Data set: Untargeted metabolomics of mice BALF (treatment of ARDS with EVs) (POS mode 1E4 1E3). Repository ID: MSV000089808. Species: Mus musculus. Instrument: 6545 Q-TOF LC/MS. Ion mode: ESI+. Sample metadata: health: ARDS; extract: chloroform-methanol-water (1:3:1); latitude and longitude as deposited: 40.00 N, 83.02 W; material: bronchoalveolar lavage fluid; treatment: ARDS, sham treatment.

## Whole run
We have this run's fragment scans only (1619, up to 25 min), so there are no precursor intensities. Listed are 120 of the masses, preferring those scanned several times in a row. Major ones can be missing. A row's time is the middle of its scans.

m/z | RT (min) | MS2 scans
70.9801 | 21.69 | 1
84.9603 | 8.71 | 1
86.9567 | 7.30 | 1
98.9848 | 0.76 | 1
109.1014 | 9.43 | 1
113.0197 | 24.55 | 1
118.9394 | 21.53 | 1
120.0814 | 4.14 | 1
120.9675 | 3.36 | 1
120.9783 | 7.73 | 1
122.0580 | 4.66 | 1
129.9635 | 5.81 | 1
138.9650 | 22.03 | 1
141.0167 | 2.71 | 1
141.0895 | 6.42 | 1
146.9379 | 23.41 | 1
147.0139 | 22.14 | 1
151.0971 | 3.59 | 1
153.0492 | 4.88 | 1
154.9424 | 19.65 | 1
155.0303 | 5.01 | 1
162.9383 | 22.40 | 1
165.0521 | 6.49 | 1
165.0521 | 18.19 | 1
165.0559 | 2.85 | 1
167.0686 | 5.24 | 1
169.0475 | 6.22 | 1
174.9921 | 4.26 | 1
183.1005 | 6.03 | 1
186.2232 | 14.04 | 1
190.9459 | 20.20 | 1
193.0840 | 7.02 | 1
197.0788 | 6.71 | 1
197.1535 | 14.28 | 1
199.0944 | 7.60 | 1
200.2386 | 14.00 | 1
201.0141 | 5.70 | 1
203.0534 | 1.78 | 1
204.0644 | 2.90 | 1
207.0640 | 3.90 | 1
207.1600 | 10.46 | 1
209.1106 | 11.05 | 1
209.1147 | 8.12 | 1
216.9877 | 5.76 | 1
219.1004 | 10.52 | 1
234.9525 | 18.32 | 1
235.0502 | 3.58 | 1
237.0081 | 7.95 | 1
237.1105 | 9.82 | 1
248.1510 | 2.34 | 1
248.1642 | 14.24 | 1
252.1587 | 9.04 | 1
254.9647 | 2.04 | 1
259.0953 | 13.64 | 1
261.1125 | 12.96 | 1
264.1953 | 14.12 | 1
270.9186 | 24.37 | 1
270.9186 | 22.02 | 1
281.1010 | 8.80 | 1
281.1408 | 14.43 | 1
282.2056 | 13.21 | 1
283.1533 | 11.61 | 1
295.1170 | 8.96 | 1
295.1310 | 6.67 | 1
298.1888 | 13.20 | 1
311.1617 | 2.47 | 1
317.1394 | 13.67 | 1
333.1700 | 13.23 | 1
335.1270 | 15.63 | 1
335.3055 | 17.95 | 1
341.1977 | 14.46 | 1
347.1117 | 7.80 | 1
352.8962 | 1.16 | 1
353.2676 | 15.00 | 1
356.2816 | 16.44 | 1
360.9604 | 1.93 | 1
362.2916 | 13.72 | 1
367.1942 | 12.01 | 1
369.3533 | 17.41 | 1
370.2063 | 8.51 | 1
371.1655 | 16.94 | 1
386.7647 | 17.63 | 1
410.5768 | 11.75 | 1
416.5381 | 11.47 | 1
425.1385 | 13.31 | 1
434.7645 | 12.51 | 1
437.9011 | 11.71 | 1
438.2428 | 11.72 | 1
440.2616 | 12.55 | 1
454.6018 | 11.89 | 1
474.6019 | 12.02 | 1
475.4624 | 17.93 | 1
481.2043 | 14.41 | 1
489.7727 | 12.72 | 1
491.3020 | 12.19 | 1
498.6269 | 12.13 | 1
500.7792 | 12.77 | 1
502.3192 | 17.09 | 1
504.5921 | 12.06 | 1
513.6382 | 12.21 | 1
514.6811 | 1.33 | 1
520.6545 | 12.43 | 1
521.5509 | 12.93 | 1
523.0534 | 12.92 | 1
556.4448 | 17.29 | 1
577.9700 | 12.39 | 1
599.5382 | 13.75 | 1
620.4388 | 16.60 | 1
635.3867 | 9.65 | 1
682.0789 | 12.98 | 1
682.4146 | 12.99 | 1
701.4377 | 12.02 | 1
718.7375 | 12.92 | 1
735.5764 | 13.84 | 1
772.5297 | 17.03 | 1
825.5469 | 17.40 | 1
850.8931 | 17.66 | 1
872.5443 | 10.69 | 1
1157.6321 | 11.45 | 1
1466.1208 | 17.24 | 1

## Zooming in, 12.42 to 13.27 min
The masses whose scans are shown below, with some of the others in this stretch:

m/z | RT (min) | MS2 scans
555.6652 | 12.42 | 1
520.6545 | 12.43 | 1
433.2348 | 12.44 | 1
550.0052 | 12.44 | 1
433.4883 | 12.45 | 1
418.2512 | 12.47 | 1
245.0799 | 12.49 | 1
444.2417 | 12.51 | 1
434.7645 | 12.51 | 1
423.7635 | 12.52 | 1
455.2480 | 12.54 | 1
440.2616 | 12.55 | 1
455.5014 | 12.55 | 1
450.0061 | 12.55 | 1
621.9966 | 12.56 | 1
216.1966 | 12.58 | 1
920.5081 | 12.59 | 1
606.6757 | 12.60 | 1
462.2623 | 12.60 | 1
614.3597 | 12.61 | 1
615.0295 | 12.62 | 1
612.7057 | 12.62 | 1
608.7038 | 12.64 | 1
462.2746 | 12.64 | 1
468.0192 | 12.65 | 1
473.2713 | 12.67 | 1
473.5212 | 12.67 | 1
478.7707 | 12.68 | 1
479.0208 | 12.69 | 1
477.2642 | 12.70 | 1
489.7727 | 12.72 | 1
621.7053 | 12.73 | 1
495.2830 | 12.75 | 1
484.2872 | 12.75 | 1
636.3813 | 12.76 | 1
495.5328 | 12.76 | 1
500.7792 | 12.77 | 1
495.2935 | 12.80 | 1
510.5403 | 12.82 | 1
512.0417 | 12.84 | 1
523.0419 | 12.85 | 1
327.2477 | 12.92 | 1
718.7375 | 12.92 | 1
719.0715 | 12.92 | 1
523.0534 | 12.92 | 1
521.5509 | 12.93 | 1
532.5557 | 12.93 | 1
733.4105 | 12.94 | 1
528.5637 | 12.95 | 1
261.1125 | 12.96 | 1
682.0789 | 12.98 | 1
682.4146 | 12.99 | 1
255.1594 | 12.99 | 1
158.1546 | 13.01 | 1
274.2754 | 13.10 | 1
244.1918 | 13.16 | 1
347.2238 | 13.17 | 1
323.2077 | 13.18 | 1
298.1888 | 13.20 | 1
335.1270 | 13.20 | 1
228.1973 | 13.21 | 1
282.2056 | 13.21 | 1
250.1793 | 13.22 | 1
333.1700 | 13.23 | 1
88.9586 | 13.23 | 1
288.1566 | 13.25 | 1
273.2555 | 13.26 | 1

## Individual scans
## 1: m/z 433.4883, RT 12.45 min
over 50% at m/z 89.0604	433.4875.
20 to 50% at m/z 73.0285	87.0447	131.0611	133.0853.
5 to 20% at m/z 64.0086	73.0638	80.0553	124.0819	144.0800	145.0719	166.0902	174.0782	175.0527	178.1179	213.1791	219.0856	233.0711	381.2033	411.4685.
No confident formula. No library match.

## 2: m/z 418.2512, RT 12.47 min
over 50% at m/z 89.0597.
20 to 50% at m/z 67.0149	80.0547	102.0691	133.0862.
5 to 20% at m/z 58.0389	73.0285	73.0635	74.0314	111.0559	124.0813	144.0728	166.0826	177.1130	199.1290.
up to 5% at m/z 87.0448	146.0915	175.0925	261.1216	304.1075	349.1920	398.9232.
No confident formula. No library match.

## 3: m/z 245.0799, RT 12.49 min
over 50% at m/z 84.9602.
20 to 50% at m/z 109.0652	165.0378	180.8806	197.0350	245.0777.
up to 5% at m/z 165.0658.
Ion formula probably C12H14NaO4+. Much of the strong signal is not assigned to this ion.

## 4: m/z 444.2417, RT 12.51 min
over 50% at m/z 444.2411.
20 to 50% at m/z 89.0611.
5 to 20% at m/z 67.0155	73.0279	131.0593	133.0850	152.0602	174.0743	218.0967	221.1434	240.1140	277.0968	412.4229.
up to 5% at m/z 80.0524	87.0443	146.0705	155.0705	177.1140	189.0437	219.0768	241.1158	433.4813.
No confident formula. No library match.

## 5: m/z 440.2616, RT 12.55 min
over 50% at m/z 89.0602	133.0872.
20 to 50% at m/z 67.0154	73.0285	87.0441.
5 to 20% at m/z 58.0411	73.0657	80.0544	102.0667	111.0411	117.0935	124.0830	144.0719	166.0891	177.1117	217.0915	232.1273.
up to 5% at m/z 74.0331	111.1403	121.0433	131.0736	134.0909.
No confident formula. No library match.

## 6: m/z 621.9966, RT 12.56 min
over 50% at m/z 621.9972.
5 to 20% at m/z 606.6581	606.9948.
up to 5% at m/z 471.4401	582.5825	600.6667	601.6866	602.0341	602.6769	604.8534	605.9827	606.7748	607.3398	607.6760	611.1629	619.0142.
Likely inorganic or metal-containing ion.

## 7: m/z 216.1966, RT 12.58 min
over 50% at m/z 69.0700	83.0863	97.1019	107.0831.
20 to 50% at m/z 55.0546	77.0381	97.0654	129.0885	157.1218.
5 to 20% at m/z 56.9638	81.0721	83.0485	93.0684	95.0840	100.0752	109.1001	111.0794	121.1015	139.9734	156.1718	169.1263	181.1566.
Ion formula C12H26NO2+; adduct and structure open.
Peak formulas, by exact mass:
- 55.0546 C4H7+
- 69.0700 C5H9+
- 77.0381 C6H5+
- 83.0485 C5H7O+
- 83.0863 C6H11+
- 97.0654 C6H9O+
- 97.1019 C7H13+
- 100.0752 C5H10NO+
- 121.1015 C9H13+
- 157.1218 C9H17O2+

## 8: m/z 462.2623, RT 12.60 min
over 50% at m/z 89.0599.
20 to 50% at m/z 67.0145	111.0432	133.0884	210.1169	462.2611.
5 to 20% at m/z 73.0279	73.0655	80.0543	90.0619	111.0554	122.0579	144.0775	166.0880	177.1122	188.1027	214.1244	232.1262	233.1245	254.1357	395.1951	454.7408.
No confident formula. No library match.

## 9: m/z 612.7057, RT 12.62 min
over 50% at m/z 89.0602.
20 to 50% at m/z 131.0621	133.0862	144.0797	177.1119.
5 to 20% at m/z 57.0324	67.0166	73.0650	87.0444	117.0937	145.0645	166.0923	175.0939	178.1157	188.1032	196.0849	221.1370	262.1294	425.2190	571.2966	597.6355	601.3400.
No confident formula. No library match.

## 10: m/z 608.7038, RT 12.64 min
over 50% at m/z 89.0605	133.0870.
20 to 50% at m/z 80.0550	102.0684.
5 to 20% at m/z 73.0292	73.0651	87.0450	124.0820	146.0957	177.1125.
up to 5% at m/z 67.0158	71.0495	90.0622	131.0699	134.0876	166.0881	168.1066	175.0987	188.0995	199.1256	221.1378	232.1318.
No confident formula. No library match.

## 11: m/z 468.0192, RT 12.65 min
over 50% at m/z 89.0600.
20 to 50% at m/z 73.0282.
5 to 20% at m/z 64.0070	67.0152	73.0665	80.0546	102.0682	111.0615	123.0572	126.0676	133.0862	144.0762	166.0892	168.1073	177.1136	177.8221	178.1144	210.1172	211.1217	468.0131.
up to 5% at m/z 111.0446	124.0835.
No confident formula. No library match.

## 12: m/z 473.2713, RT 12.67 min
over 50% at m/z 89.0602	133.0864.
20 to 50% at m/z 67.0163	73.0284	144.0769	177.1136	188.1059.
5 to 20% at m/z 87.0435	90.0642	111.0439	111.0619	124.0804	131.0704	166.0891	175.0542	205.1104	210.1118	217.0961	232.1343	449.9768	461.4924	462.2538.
No confident formula. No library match.

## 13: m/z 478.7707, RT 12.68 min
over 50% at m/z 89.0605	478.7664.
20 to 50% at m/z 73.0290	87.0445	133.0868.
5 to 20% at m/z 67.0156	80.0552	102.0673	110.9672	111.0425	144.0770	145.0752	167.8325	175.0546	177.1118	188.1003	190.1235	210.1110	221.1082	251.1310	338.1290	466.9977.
No confident formula. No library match.

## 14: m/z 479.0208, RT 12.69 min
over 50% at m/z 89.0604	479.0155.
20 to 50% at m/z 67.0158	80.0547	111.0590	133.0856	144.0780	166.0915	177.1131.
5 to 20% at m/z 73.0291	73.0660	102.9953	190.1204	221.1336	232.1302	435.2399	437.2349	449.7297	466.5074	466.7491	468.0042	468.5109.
No confident formula. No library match.

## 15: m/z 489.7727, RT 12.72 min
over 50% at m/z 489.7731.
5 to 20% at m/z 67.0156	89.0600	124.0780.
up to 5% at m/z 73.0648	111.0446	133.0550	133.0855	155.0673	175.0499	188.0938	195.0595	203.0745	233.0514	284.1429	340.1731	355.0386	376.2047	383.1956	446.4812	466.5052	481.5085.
No confident formula. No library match.

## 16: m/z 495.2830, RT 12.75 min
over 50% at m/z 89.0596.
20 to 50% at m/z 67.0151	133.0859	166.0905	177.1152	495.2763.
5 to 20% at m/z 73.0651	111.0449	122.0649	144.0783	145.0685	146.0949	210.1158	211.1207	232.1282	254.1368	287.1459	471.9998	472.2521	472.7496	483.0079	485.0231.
No confident formula. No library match.

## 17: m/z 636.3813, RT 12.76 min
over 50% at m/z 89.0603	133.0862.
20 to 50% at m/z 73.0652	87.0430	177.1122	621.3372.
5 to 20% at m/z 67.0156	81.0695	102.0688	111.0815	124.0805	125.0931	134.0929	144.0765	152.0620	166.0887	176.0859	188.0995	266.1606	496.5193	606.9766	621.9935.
No confident formula. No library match.

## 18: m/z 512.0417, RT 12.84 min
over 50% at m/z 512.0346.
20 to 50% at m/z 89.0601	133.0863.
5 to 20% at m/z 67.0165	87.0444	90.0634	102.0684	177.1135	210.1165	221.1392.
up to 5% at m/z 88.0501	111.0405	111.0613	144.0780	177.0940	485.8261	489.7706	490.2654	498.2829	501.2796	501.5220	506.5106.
No confident formula. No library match.

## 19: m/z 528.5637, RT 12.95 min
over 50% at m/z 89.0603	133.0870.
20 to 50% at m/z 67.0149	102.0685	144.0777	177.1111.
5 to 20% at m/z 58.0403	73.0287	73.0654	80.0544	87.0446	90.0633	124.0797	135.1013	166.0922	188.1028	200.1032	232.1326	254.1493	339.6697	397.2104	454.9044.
No confident formula. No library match.

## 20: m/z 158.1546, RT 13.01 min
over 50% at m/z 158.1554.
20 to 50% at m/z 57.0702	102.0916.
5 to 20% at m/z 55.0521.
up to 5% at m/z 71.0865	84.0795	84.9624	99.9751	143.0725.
C9H20NO+; most likely C9H19NO as [M+H]+. No structure assigned.
Peak formulas, by exact mass:
- 57.0702 C4H9+
- 71.0865 C5H11+
- 102.0916 C5H12NO+
- 158.1554 C9H20NO+ precursor

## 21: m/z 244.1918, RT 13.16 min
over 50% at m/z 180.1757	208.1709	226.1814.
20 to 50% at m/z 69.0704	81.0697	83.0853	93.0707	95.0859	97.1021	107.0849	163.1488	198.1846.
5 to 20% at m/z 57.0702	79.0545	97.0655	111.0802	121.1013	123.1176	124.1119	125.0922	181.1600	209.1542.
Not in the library, but it fragments like Brassylic acid (O=C(O)CCCCCCCCCCCC(=O)O) offset by -0.9840 = +HN -O. 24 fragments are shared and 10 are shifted. Likely C13H25NO3, observed as [M+H]+. Suggests O replaced by NH (such as acid to amide). The scaffold is a hypothesis.
Peak formulas, by exact mass:
- 57.0702 C4H9+
- 69.0704 C5H9+
- 79.0545 C6H7+
- 81.0697 C6H9+
- 83.0853 C6H11+
- 93.0707 C7H9+
- 95.0859 C7H11+
- 97.0655 C6H9O+
- 97.1021 C7H13+
- 107.0849 C8H11+
- 111.0802 C7H11O+
- 121.1013 C9H13+
- 123.1176 C9H15+
- 124.1119 C8H14N+
- 163.1488 C12H19+
- 180.1757 C12H22N+
- 181.1600 C12H21O+
- 208.1709 C13H22NO+
- 209.1542 C13H21O2+
- 226.1814 C13H24NO2+

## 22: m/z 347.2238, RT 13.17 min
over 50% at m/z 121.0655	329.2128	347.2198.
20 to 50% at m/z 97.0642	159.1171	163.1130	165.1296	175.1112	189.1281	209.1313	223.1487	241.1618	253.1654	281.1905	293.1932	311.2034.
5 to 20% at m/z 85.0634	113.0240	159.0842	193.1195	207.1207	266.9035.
Mass differences fit H2O to 329.2128. No confident formula. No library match.

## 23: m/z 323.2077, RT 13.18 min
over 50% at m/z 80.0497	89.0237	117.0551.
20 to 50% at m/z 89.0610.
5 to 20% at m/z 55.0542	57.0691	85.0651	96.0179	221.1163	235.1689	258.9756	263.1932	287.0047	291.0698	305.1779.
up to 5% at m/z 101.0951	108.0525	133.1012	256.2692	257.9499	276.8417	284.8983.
Ion formula probably C15H31O7+. This ion alone may not settle the call.
Peak formulas, by exact mass:
- 55.0542 C4H7+
- 57.0691 C4H9+
- 85.0651 C5H9O+
- 89.0237 C3H5O3+
- 89.0610 C4H9O2+
- 117.0551 C5H9O3+

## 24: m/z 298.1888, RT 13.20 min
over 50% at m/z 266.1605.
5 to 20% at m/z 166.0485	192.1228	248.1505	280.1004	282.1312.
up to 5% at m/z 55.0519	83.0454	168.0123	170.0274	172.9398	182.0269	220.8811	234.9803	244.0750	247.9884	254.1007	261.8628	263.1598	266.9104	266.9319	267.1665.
Ranked ion formulas (unconfirmed): C12H28NO7+, score 0.15. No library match.

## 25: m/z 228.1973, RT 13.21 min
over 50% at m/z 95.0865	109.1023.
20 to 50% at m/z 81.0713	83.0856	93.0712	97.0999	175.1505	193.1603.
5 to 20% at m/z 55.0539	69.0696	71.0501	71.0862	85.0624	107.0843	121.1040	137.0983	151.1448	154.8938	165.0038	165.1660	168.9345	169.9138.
Ion formula C13H26NO2+; adduct and structure open. A better scan would help confirm this.
Peak formulas, by exact mass:
- 55.0539 C4H7+
- 69.0696 C5H9+
- 71.0501 C4H7O+
- 71.0862 C5H11+
- 83.0856 C6H11+
- 95.0865 C7H11+
- 109.1023 C8H13+
- 193.1603 C13H21O+

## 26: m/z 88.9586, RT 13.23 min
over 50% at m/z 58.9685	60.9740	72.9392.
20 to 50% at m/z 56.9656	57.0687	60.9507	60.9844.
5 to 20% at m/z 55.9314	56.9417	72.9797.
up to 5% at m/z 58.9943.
Likely inorganic or metal-containing ion.

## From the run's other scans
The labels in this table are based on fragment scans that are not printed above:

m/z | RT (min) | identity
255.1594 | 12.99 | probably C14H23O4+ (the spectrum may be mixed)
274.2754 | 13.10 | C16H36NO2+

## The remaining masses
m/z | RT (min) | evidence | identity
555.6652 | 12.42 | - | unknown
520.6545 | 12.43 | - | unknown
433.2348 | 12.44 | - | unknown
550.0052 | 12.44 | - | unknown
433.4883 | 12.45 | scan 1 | unknown
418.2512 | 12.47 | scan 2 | unknown
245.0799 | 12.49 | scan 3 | tentatively C12H14NaO4+ (the spectrum may be mixed)
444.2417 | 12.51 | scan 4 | unknown
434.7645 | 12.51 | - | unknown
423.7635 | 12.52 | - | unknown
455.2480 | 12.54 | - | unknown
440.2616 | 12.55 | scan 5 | unknown
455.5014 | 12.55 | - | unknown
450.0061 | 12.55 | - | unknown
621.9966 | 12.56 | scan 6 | probably an inorganic or metal-containing ion, in a PEG-type series, so probably a contaminant
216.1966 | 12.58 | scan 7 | C12H26NO2+
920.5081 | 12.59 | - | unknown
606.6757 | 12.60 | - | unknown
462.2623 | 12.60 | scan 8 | unknown
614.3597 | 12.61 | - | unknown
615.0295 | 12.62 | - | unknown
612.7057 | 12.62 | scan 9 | unknown
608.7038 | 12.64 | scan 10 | unknown
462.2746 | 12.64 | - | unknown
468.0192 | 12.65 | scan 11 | unknown
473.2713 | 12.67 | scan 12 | unknown
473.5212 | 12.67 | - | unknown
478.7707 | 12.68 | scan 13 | unknown
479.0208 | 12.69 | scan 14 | unknown
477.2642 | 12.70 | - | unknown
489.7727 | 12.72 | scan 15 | unknown
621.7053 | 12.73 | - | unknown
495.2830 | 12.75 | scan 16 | unknown
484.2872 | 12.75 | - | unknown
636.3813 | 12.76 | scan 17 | unknown
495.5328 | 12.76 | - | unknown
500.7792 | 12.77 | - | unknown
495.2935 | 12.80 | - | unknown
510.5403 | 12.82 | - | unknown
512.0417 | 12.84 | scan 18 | unknown
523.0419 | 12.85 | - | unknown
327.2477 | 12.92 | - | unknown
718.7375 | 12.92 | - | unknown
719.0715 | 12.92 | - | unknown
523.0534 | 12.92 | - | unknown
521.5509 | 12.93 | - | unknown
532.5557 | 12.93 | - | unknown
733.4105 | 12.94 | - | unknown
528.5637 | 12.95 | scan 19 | unknown
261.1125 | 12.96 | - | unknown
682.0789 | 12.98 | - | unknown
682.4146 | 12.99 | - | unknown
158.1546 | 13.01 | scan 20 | probably C9H19NO [M+H]+
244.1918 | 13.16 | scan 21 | probably C13H25NO3 [M+H]+
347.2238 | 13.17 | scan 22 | unknown
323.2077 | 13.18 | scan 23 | tentatively C15H31O7+
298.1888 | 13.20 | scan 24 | unknown
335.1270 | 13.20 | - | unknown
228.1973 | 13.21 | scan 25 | probably C13H26NO2+
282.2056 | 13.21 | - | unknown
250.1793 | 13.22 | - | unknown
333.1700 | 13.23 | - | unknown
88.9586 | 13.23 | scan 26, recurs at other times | probably an inorganic or metal-containing ion (perhaps background, or a peak's tail)
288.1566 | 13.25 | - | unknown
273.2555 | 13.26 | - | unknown